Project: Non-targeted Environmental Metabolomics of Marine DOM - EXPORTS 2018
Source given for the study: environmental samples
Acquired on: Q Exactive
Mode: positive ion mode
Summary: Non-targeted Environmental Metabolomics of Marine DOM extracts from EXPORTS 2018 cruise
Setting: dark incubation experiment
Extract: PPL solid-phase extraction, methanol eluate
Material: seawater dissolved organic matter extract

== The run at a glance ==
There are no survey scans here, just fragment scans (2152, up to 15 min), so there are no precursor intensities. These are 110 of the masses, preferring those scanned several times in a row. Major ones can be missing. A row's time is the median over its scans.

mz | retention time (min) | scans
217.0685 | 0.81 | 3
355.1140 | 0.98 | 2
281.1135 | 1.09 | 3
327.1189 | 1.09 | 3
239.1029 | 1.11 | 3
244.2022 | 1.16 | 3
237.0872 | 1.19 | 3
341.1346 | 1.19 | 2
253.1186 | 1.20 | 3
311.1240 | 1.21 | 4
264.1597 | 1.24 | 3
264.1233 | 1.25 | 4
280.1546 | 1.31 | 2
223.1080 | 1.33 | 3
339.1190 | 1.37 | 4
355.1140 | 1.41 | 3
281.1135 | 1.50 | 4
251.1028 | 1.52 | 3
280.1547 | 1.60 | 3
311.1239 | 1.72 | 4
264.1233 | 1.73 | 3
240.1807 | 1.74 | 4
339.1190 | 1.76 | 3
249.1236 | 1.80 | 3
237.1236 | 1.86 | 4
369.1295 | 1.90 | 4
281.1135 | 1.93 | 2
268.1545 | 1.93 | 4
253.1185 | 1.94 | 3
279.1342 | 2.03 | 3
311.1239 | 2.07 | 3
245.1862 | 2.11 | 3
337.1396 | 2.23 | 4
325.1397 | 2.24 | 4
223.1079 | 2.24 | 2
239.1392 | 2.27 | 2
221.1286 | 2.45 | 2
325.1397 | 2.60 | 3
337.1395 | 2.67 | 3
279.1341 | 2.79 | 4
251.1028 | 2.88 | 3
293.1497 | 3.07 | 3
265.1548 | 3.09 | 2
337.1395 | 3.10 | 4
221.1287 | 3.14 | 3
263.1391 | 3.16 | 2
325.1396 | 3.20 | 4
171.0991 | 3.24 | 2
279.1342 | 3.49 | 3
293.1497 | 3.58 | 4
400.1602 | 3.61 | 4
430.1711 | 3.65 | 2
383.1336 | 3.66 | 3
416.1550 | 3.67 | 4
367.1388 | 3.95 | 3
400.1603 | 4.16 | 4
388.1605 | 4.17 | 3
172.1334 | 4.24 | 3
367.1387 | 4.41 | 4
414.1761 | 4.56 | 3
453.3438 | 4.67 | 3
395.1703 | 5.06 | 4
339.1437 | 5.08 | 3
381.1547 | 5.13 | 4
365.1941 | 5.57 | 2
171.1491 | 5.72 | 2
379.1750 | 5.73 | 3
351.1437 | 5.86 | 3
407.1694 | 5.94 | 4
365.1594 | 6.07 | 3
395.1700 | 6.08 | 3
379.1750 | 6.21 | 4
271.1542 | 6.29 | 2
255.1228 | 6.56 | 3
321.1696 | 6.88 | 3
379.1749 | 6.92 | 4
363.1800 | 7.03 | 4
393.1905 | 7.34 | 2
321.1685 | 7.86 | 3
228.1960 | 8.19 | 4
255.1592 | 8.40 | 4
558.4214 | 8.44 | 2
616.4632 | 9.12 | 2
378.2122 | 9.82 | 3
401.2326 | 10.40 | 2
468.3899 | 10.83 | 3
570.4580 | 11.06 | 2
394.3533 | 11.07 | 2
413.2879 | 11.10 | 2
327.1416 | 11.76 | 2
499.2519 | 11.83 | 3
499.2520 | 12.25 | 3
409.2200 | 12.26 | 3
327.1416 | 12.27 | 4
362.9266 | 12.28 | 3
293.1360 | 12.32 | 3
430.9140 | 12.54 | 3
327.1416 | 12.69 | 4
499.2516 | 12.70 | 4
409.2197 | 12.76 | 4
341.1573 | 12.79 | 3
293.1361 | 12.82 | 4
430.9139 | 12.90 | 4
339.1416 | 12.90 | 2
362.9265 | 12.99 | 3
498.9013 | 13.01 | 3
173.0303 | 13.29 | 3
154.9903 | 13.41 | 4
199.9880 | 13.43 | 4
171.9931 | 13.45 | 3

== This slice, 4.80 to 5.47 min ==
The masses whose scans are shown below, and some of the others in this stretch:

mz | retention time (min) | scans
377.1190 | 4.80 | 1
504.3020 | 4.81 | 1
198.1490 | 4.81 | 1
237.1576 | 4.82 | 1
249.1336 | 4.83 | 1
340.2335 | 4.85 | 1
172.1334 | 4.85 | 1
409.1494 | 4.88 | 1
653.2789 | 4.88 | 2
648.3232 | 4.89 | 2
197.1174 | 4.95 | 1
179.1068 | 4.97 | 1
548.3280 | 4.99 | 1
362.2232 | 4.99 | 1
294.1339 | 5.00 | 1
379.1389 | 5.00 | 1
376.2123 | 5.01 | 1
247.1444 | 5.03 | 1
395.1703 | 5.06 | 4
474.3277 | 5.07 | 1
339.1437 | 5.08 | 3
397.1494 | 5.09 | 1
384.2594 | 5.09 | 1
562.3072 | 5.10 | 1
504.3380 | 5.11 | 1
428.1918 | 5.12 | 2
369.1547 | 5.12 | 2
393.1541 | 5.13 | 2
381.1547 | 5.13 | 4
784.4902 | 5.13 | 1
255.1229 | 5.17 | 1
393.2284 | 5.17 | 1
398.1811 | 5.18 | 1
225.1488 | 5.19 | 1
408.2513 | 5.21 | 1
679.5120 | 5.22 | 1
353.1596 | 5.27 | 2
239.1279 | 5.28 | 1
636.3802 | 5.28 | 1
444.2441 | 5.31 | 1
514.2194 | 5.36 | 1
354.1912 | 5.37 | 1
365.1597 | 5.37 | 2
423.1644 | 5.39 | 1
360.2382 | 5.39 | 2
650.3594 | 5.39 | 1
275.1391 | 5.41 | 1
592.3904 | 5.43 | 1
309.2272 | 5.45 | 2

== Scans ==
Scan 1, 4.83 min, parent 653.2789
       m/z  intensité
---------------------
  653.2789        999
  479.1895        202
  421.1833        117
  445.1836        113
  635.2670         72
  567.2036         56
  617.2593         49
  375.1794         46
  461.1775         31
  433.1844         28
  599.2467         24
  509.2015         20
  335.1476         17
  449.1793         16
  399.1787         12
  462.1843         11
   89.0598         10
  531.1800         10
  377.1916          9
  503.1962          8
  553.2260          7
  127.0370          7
Mass differences fit H2O to 635.2670, 3 H2O to 599.2467. Low-mass fragments fit 89.0598 C4H9O2+. Formula: undetermined. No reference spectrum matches.

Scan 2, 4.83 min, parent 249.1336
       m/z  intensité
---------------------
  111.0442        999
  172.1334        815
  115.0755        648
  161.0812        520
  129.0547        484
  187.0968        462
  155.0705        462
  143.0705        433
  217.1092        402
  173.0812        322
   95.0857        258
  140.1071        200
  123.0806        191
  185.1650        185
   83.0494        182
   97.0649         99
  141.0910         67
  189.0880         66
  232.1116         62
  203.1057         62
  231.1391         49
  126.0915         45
Ion C11H21O6+, likely [M+H]+ of C11H20O6; structure open. (p = 0.99).
Peak assignments: 187.0968 C9H15O4+ loss of C2H6O2 | 173.0812 C8H13O4+ loss of C3H8O2 | 161.0812 C7H13O4+ loss of C4H8O2 | 155.0705 C8H11O3+ | 143.0705 C7H11O3+ loss of C4H10O3 | 141.0910 C8H13O2+ loss of C3H8O4 | 129.0547 C6H9O3+ loss of C5H12O3 | 123.0806 C8H11O+ | 115.0755 C6H11O2+ loss of C5H10O4 | 111.0442 C6H7O2+ | 97.0649 C6H9O+ loss of C5H12O5 | 95.0857 C7H11+ loss of C4H10O6 | 83.0494 C5H7O+ loss of C6H14O5

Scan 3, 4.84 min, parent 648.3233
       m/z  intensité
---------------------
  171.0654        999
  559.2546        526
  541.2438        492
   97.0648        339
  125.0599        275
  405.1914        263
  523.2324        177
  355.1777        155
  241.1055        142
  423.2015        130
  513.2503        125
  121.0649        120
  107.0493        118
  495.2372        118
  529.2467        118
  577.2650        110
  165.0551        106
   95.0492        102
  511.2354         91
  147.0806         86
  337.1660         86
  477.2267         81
Low-mass fragments fit 171.0654 C8H11O4+, 125.0599 C7H9O2+, 121.0649 C8H9O+, 107.0493 C7H7O+, 97.0648 C6H9O+, 95.0492 C6H7O+. Formula: undetermined. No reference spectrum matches.

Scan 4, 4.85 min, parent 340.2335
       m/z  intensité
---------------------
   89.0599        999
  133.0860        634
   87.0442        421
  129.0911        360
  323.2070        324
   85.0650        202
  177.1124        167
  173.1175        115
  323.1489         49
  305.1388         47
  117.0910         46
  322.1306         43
Ion C15H34NO7+, likely [M+NH4]+ of C15H30O7; structure open. (p = 0.99).
Peak assignments: 323.2070 C15H31O7+ loss of NH3 | 177.1124 C8H17O4+ loss of C7H17NO3 | 173.1175 C9H17O3+ | 133.0860 C6H13O3+ | 129.0911 C7H13O2+ | 117.0910 C6H13O2+ | 89.0599 C4H9O2+ | 87.0442 C4H7O2+ | 85.0650 C5H9O+
Candidates for C15H30O7 [M+NH4]+, with the chance of each: C=CCOCCOCCOCCOCCOCCOCCO, p=0.43 | C=C(C)OCCOCCOCCOCCOCCOCCO, p=0.04 | something else, p=0.53

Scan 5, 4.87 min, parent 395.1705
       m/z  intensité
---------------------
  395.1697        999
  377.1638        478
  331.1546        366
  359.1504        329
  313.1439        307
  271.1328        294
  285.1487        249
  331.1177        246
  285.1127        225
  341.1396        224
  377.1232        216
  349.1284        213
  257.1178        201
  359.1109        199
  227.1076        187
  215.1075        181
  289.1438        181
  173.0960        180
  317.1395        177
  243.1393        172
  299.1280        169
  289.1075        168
Ion C20H27O8+, likely [M+H]+ of C20H26O8; structure open. (p = 0.94). Likely class: Prenol lipids.
Peak assignments: 395.1697 C20H27O8+ precursor | 349.1284 C18H21O7+ loss of C2H6O | 341.1396 C20H21O5+ loss of 3 H2O | 331.1546 C19H23O5+ loss of CH2O2 + H2O | 331.1177 C18H19O6+ | 317.1395 C18H21O5+ loss of C2H6O3 | 313.1439 C19H21O4+ | 299.1280 C18H19O4+ | 289.1438 C17H21O4+ loss of C3H6O4 | 289.1075 C16H17O5+ loss of C4H10O3 | 285.1487 C18H21O3+ loss of C2H6O5 | 285.1127 C17H17O4+ | 271.1328 C17H19O3+ loss of C3H8O5 | 257.1178 C16H17O3+ loss of C4H10O5 | 227.1076 C15H15O2+ loss of C5H12O6 | 215.1075 C14H15O2+ loss of C6H12O6 | 173.0960 C12H13O+

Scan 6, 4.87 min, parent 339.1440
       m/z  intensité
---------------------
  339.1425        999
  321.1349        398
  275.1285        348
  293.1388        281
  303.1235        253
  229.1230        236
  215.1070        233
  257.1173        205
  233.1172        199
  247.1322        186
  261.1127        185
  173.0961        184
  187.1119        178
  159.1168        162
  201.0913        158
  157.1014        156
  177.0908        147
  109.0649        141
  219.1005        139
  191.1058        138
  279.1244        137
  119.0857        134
Ion C17H23O7+, likely [M+H]+ of C17H22O7; structure open. (p = 0.93).
Peak assignments: 339.1425 C17H23O7+ precursor | 303.1235 C17H19O5+ loss of 2 H2O | 293.1388 C16H21O5+ loss of CH2O2 | 275.1285 C16H19O4+ loss of CH2O2 + H2O | 261.1127 C15H17O4+ loss of C2H6O3 | 257.1173 C16H17O3+ | 247.1322 C15H19O3+ loss of C2H4O4 | 233.1172 C14H17O3+ loss of C3H6O4 | 229.1230 C15H17O2+ loss of C2H6O5 | 215.1070 C14H15O2+ loss of C3H8O5 | 201.0913 C13H13O2+ loss of C4H10O5 | 191.1058 C12H15O2+ loss of C5H8O5 | 187.1119 C13H15O+ loss of C4H8O6 | 177.0908 C11H13O2+ loss of C6H10O5 | 173.0961 C12H13O+ loss of C5H10O6 | 159.1168 C12H15+ loss of C5H8O7 | 157.1014 C12H13+ loss of C5H10O7 | 119.0857 C9H11+ | 109.0649 C7H9O+

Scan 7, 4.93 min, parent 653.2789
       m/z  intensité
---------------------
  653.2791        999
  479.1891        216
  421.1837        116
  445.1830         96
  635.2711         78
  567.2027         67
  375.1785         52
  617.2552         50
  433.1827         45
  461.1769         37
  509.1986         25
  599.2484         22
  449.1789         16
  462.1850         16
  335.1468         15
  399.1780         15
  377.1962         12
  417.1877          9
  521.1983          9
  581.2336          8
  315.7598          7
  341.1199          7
C34H42FN4O6S+ fits the precursor's mass; [M+H]+ of C34H41FN4O6S. Structure not assigned.
Peak assignments: 653.2791 C34H42FN4O6S+ precursor | 635.2711 C34H40FN4O5S+ loss of H2O | 617.2552 C34H39N3O6S+• | 599.2484 C34H36FN4O3S+ loss of 3 H2O | 509.1986 C29H33O6S+ loss of C5H9FN4 | 461.1769 C28H26FO5+ loss of C6H16N4OS | 445.1830 C28H29O3S+ | 433.1827 C27H29O3S+ | 417.1877 C27H29O2S+ | 377.1962 C21H29O6+

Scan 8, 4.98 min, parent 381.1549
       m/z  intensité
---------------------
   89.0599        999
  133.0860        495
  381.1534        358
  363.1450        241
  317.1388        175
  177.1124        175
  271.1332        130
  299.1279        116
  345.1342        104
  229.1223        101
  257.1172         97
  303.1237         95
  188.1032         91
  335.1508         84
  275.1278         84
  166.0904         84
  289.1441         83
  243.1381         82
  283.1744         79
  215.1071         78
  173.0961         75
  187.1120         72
Ion C19H25O8+, likely [M+H]+ of C19H24O8; structure open. (p = 0.99).
Peak assignments: 381.1534 C19H25O8+ precursor | 363.1450 C19H23O7+ loss of H2O | 345.1342 C19H21O6+ loss of 2 H2O | 317.1388 C18H21O5+ loss of CH2O2 + H2O | 303.1237 C17H19O5+ loss of C2H6O3 | 299.1279 C18H19O4+ | 289.1441 C17H21O4+ loss of C2H4O4 | 275.1278 C16H19O4+ loss of C3H6O4 | 271.1332 C17H19O3+ loss of C2H6O5 | 257.1172 C16H17O3+ loss of C3H8O5 | 243.1381 C16H19O2+ loss of C3H6O6 | 229.1223 C15H17O2+ loss of C4H8O6 | 215.1071 C14H15O2+ loss of C5H10O6 | 187.1120 C13H15O+ loss of C6H10O7 | 177.1124 C8H17O4+ | 173.0961 C12H13O+ | 133.0860 C6H13O3+ | 89.0599 C4H9O2+

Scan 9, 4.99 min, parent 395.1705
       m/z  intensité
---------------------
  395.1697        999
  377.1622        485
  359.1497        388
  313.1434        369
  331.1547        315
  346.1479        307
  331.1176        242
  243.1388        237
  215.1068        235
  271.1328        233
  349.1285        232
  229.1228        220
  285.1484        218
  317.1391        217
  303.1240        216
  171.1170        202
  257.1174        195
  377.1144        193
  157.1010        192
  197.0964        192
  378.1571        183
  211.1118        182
Ion C20H27O8+, likely [M+H]+ of C20H26O8; structure open. (p = 0.92). Likely class: Prenol lipids.
Peak assignments: 395.1697 C20H27O8+ precursor | 359.1497 C20H23O6+ loss of 2 H2O | 349.1285 C18H21O7+ loss of C2H6O | 331.1547 C19H23O5+ loss of CH2O2 + H2O | 331.1176 C18H19O6+ | 317.1391 C18H21O5+ loss of C2H6O3 | 313.1434 C19H21O4+ | 285.1484 C18H21O3+ loss of C2H6O5 | 271.1328 C17H19O3+ loss of C3H8O5 | 257.1174 C16H17O3+ loss of C4H10O5 | 243.1388 C16H19O2+ loss of C4H8O6 | 229.1228 C15H17O2+ loss of C5H10O6 | 215.1068 C14H15O2+ loss of C6H12O6 | 211.1118 C15H15O+ loss of C5H12O7 | 197.0964 C14H13O+ loss of C6H14O7 | 171.1170 C13H15+ | 157.1010 C12H13+

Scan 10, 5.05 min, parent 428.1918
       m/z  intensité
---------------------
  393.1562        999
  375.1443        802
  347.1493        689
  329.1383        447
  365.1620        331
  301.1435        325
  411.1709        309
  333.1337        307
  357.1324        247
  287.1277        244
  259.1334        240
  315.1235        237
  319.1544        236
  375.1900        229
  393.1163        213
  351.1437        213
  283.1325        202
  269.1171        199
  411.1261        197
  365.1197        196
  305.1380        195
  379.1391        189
The ion is C20H30NO9+. (p = 1.00).
Peak assignments: 379.1391 C19H23O8+ | 375.1900 C17H29NO8+• | 375.1443 C20H23O7+ loss of 2 H2O + NH3 | 351.1437 C18H23O7+ loss of C2H7NO2 | 347.1493 C19H23O6+ | 333.1337 C18H21O6+ | 329.1383 C19H21O5+ | 319.1544 C18H23O5+ loss of C2H7NO4 | 315.1235 C18H19O5+ | 305.1380 C17H21O5+ loss of C3H9NO4 | 301.1435 C18H21O4+ | 287.1277 C17H19O4+ | 283.1325 C18H19O3+ | 269.1171 C17H17O3+ | 259.1334 C16H19O3+ loss of C4H11NO6

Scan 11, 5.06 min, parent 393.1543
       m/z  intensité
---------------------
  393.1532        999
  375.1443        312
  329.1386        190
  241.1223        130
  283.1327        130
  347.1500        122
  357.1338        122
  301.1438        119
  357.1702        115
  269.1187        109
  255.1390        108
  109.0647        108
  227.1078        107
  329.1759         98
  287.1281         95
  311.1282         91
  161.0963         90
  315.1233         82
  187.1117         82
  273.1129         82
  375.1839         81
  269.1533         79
The ion is C20H25O8+. (p = 1.00).
Peak assignments: 393.1532 C20H25O8+ precursor | 375.1443 C20H23O7+ loss of H2O | 357.1338 C20H21O6+ loss of 2 H2O | 347.1500 C19H23O6+ loss of CH2O2 | 329.1386 C19H21O5+ loss of CH2O2 + H2O | 315.1233 C18H19O5+ loss of C2H6O3 | 311.1282 C19H19O4+ | 301.1438 C18H21O4+ loss of C2H4O4 | 287.1281 C17H19O4+ loss of C3H6O4 | 283.1327 C18H19O3+ loss of C2H6O5 | 273.1129 C16H17O4+ loss of C4H8O4 | 269.1533 C18H21O2+ loss of C2H4O6 | 255.1390 C17H19O2+ loss of C3H6O6 | 241.1223 C16H17O2+ loss of C4H8O6 | 187.1117 C13H15O+ | 161.0963 C11H13O+ | 109.0647 C7H9O+

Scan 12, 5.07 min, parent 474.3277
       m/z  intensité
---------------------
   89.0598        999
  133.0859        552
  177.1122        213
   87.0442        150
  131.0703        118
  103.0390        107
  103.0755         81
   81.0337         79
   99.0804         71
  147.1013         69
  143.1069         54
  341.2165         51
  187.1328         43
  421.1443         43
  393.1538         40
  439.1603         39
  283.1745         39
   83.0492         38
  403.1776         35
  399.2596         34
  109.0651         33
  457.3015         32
Ion C21H48NO10+, likely [M+NH4]+ of C21H44O10; structure open. (p = 0.96). Likely class: Organooxygen compounds.
Peak assignments: 341.2165 C15H33O8+ loss of C6H15NO2 | 187.1328 C10H19O3+ | 177.1122 C8H17O4+ | 147.1013 C7H15O3+ | 143.1069 C8H15O2+ | 133.0859 C6H13O3+ | 131.0703 C6H11O3+ | 103.0755 C5H11O2+ | 103.0390 C4H7O3+ | 99.0804 C6H11O+ | 89.0598 C4H9O2+ | 87.0442 C4H7O2+ | 81.0337 C5H5O+

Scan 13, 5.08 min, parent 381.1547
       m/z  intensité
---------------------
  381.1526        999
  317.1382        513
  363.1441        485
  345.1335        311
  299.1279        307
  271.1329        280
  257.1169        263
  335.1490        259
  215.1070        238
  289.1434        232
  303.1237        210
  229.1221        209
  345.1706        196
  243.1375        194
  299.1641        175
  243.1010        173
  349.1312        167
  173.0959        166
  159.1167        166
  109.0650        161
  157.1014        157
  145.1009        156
Ion C19H25O8+, likely [M+H]+ of C19H24O8; structure open. (p = 0.96).
Peak assignments: 381.1526 C19H25O8+ precursor | 363.1441 C19H23O7+ loss of H2O | 345.1335 C19H21O6+ loss of 2 H2O | 335.1490 C18H23O6+ loss of CH2O2 | 317.1382 C18H21O5+ loss of CH2O2 + H2O | 303.1237 C17H19O5+ loss of C2H6O3 | 299.1279 C18H19O4+ | 289.1434 C17H21O4+ loss of C2H4O4 | 271.1329 C17H19O3+ loss of C2H6O5 | 257.1169 C16H17O3+ loss of C3H8O5 | 243.1375 C16H19O2+ loss of C3H6O6 | 243.1010 C15H15O3+ loss of C4H10O5 | 229.1221 C15H17O2+ loss of C4H8O6 | 215.1070 C14H15O2+ loss of C5H10O6 | 173.0959 C12H13O+ | 159.1167 C12H15+ | 157.1014 C12H13+ | 145.1009 C11H13+ | 109.0650 C7H9O+

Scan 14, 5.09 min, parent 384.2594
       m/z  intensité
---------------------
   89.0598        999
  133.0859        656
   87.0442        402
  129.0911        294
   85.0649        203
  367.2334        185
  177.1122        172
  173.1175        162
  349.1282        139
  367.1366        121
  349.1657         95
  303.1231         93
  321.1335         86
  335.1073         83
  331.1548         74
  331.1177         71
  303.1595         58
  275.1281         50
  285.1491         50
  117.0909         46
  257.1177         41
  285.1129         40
Ion C17H38NO8+, likely [M+NH4]+ of C17H34O8; structure open. (p = 1.00). Likely class: Organooxygen compounds.
Peak assignments: 367.2334 C17H35O8+ loss of NH3 | 177.1122 C8H17O4+ | 173.1175 C9H17O3+ | 133.0859 C6H13O3+ | 129.0911 C7H13O2+ | 117.0909 C6H13O2+ | 89.0598 C4H9O2+ | 87.0442 C4H7O2+ | 85.0649 C5H9O+
Candidates for C17H34O8 [M+NH4]+, with the chance of each: C=CCOCCOCCOCCOCCOCCOCCOCCO, p=0.45 | C=C(C)OCCOCCOCCOCCOCCOCCOCCO, p=0.03 | something else, p=0.52

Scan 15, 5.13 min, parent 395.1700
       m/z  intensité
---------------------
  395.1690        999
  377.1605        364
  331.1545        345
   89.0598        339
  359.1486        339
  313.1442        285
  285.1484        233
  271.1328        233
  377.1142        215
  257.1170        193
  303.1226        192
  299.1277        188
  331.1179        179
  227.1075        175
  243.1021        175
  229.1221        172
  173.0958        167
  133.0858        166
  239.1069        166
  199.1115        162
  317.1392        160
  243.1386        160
Ion C20H27O8+, likely [M+H]+ of C20H26O8; structure open. (p = 0.96).
Peak assignments: 395.1690 C20H27O8+ precursor | 377.1605 C20H25O7+ loss of H2O | 359.1486 C20H23O6+ loss of 2 H2O | 331.1545 C19H23O5+ loss of CH2O2 + H2O | 331.1179 C18H19O6+ | 317.1392 C18H21O5+ loss of C2H6O3 | 313.1442 C19H21O4+ | 303.1226 C17H19O5+ loss of C3H8O3 | 299.1277 C18H19O4+ | 285.1484 C18H21O3+ loss of C2H6O5 | 271.1328 C17H19O3+ loss of C3H8O5 | 257.1170 C16H17O3+ loss of C4H10O5 | 243.1386 C16H19O2+ loss of C4H8O6 | 243.1021 C15H15O3+ loss of C5H12O5 | 229.1221 C15H17O2+ loss of C5H10O6 | 227.1075 C15H15O2+ loss of C5H12O6 | 199.1115 C14H15O+ loss of C6H12O7 | 173.0958 C12H13O+ | 133.0858 C6H13O3+ | 89.0598 C4H9O2+

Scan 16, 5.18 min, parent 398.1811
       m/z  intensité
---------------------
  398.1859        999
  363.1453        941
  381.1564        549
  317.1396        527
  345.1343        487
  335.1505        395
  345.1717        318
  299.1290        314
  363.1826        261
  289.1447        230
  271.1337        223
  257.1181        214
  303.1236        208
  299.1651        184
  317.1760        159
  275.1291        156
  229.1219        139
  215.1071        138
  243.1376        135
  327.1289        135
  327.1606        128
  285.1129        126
Comes out with scan 8, and together they fit one molecule, C19H24O8, as [M+H]+ there and [M+NH4]+ here. Going by this scan only: Formula candidates: C20H32NO3S2+, score 0.08. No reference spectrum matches.

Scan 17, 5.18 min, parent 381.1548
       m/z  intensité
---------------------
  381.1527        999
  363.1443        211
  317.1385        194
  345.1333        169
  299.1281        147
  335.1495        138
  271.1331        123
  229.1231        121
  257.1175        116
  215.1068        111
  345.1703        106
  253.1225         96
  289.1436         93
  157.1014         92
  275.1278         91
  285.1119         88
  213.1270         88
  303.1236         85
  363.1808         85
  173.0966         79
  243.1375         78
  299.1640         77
The ion is C19H25O8+. (p = 1.00).
Peak assignments: 381.1527 C19H25O8+ precursor | 363.1443 C19H23O7+ loss of H2O | 345.1333 C19H21O6+ loss of 2 H2O | 335.1495 C18H23O6+ loss of CH2O2 | 317.1385 C18H21O5+ loss of CH2O2 + H2O | 303.1236 C17H19O5+ loss of C2H6O3 | 299.1281 C18H19O4+ | 289.1436 C17H21O4+ loss of C2H4O4 | 285.1119 C17H17O4+ | 275.1278 C16H19O4+ loss of C3H6O4 | 271.1331 C17H19O3+ loss of C2H6O5 | 257.1175 C16H17O3+ loss of C3H8O5 | 253.1225 C17H17O2+ | 243.1375 C16H19O2+ loss of C3H6O6 | 229.1231 C15H17O2+ loss of C4H8O6 | 215.1068 C14H15O2+ loss of C5H10O6 | 213.1270 C15H17O+ loss of C4H8O7 | 173.0966 C12H13O+ | 157.1014 C12H13+

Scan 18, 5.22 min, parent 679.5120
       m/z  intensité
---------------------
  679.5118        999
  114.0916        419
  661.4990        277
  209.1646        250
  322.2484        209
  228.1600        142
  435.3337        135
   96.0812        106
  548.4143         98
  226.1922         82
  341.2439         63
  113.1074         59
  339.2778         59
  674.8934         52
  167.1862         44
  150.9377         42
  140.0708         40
The ion is C36H67N6O6+. (p = 0.90).
Peak assignments: 679.5118 C36H67N6O6+ precursor | 435.3337 C24H43N4O3+ | 341.2439 C18H33N2O4+ | 322.2484 C18H32N3O2+ | 228.1600 C12H22NO3+ | 226.1922 C12H24N3O+ | 209.1646 C12H21N2O+ | 140.0708 C7H10NO2+ | 114.0916 C6H12NO+ | 113.1074 C6H13N2+ | 96.0812 C6H10N+

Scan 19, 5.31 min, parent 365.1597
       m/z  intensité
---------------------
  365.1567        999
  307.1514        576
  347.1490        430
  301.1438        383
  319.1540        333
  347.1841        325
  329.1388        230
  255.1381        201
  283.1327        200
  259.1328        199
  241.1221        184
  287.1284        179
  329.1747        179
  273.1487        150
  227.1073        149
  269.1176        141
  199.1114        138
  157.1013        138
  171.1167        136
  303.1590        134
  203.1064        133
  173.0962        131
The ion is C19H25O7+. Possibly formed in the source. (p = 1.00).
Peak assignments: 365.1567 C19H25O7+ precursor | 347.1490 C19H23O6+ loss of H2O | 329.1388 C19H21O5+ loss of 2 H2O | 319.1540 C18H23O5+ loss of CH2O2 | 303.1590 C18H23O4+ loss of CH2O3 | 301.1438 C18H21O4+ loss of CH2O2 + H2O | 287.1284 C17H19O4+ loss of C2H6O3 | 283.1327 C18H19O3+ | 273.1487 C17H21O3+ loss of C2H4O4 | 269.1176 C17H17O3+ | 259.1328 C16H19O3+ loss of C3H6O4 | 255.1381 C17H19O2+ loss of C2H6O5 | 241.1221 C16H17O2+ loss of C3H8O5 | 227.1073 C15H15O2+ loss of C4H10O5 | 203.1064 C13H15O2+ loss of C6H10O5 | 199.1114 C14H15O+ loss of C5H10O6 | 173.0962 C12H13O+ loss of C7H12O6 | 171.1167 C13H15+ loss of C6H10O7 | 157.1013 C12H13+

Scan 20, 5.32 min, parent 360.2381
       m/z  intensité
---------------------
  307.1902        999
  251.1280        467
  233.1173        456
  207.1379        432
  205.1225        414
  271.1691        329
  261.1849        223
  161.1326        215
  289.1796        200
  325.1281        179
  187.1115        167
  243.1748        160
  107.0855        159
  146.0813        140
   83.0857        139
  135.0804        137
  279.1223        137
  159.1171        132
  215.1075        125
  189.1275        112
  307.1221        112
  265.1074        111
Ion C18H34NO6+, likely [M+NH4]+ of C18H30O6; structure open. (p = 0.90).
Peak assignments: 307.1902 C18H27O4+ loss of 2 H2O + NH3 | 289.1796 C18H25O3+ | 271.1691 C18H23O2+ | 261.1849 C17H25O2+ | 243.1748 C17H23O+ | 189.1275 C13H17O+ | 187.1115 C13H15O+ | 161.1326 C12H17+ | 159.1171 C12H15+ | 135.0804 C9H11O+ | 107.0855 C8H11+ | 83.0857 C6H11+

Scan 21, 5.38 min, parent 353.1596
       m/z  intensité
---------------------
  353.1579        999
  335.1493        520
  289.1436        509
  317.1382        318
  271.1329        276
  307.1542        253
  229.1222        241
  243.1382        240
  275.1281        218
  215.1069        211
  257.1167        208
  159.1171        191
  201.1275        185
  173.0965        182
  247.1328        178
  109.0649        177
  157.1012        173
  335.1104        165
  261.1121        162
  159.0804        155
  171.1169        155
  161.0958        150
Ion C18H25O7+, likely [M+H]+ of C18H24O7; structure open. (p = 0.83).
Peak assignments: 353.1579 C18H25O7+ precursor | 335.1493 C18H23O6+ loss of H2O | 317.1382 C18H21O5+ loss of 2 H2O | 307.1542 C17H23O5+ loss of CH2O2 | 289.1436 C17H21O4+ loss of CH2O2 + H2O | 275.1281 C16H19O4+ loss of C2H6O3 | 271.1329 C17H19O3+ | 261.1121 C15H17O4+ loss of C3H8O3 | 257.1167 C16H17O3+ | 247.1328 C15H19O3+ loss of C3H6O4 | 243.1382 C16H19O2+ loss of C2H6O5 | 229.1222 C15H17O2+ loss of C3H8O5 | 215.1069 C14H15O2+ loss of C4H10O5 | 201.1275 C14H17O+ loss of C4H8O6 | 173.0965 C12H13O+ loss of C6H12O6 | 171.1169 C13H15+ loss of C5H10O7 | 161.0958 C11H13O+ loss of C7H12O6 | 159.1171 C12H15+ loss of C6H10O7 | 159.0804 C11H11O+ loss of C7H14O6 | 157.1012 C12H13+ loss of C6H12O7 | 109.0649 C7H9O+

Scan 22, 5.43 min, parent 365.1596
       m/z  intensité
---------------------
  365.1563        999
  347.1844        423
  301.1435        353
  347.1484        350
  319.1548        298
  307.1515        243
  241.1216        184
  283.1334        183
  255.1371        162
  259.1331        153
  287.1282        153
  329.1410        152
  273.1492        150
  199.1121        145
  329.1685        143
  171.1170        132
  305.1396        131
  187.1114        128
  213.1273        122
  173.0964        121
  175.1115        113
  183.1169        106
Ion C19H25O7+, likely [M+H]+ of C19H24O7; structure open. (p = 0.85).
Peak assignments: 365.1563 C19H25O7+ precursor | 347.1484 C19H23O6+ loss of H2O | 319.1548 C18H23O5+ loss of CH2O2 | 301.1435 C18H21O4+ loss of CH2O2 + H2O | 287.1282 C17H19O4+ loss of C2H6O3 | 283.1334 C18H19O3+ | 273.1492 C17H21O3+ loss of C2H4O4 | 259.1331 C16H19O3+ loss of C3H6O4 | 241.1216 C16H17O2+ loss of C3H8O5 | 213.1273 C15H17O+ loss of C4H8O6 | 199.1121 C14H15O+ loss of C5H10O6 | 187.1114 C13H15O+ loss of C6H10O6 | 183.1169 C14H15+ loss of C5H10O7 | 175.1115 C12H15O+ loss of C7H10O6 | 173.0964 C12H13O+ loss of C7H12O6 | 171.1170 C13H15+ loss of C6H10O7

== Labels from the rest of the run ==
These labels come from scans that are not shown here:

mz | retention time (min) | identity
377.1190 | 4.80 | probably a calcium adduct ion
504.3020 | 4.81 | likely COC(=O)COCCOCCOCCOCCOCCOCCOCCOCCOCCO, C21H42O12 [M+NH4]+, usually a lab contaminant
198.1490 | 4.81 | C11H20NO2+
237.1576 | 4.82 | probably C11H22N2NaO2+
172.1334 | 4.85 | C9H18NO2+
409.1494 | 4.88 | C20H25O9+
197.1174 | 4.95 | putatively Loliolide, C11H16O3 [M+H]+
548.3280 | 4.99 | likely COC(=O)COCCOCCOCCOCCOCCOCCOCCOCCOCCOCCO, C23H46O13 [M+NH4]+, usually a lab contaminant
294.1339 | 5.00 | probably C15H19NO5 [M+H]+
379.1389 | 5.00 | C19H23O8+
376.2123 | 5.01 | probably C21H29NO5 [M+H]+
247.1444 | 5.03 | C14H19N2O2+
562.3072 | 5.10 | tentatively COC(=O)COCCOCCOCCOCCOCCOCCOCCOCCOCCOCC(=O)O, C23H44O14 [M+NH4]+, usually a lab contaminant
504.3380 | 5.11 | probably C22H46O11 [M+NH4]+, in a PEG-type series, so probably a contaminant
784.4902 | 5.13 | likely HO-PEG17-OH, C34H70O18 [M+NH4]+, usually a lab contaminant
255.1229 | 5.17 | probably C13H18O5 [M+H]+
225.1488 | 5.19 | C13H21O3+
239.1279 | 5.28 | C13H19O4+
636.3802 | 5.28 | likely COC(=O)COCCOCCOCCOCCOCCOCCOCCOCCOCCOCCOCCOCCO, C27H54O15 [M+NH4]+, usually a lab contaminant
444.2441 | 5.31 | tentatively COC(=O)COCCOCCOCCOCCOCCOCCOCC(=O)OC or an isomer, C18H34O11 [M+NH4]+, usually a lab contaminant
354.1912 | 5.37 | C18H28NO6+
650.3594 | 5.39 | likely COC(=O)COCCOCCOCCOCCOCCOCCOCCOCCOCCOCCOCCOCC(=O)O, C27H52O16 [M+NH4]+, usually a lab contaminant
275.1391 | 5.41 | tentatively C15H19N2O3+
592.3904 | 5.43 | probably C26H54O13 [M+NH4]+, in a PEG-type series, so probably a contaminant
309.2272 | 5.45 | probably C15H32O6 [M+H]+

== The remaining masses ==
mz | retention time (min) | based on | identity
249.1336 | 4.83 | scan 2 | probably C11H20O6 [M+H]+
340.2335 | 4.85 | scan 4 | probably C15H30O7 [M+NH4]+
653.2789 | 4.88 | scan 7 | probably C34H41FN4O6S [M+H]+
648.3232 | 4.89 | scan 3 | unknown
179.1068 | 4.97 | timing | probably [M+H-H2O]+ of the molecule that gives 197.1174 (putatively Loliolide)
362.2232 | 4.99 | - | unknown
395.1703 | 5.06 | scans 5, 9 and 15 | probably C20H26O8 [M+H]+
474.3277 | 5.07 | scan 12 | probably C21H44O10 [M+NH4]+
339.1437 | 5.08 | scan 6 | probably C17H22O7 [M+H]+
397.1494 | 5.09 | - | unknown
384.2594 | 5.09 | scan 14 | probably C17H34O8 [M+NH4]+
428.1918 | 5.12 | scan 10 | C20H30NO9+
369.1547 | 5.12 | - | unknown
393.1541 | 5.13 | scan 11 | C20H25O8+
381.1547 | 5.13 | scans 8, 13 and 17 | probably C19H24O8 [M+H]+
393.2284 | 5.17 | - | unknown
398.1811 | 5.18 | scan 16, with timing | probably [M+NH4]+ of the molecule that gives 381.1547 (C19H24O8)
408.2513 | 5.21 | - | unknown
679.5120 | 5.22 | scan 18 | C36H67N6O6+
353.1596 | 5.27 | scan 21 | probably C18H24O7 [M+H]+
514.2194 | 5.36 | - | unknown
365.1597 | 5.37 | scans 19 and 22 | probably C19H24O7 [M+H]+
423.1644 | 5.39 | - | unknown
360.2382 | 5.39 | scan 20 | probably C18H30O6 [M+NH4]+

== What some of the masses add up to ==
- At 4.95 min, 2 masses probably come from one molecule, putatively Loliolide (C11H16O3): 197.1174 [M+H]+ and 179.1068 [M+H-H2O]+.
- At 5.13 min, 2 masses probably come from one molecule, C19H24O8: 381.1547 [M+H]+ and 398.1811 [M+NH4]+.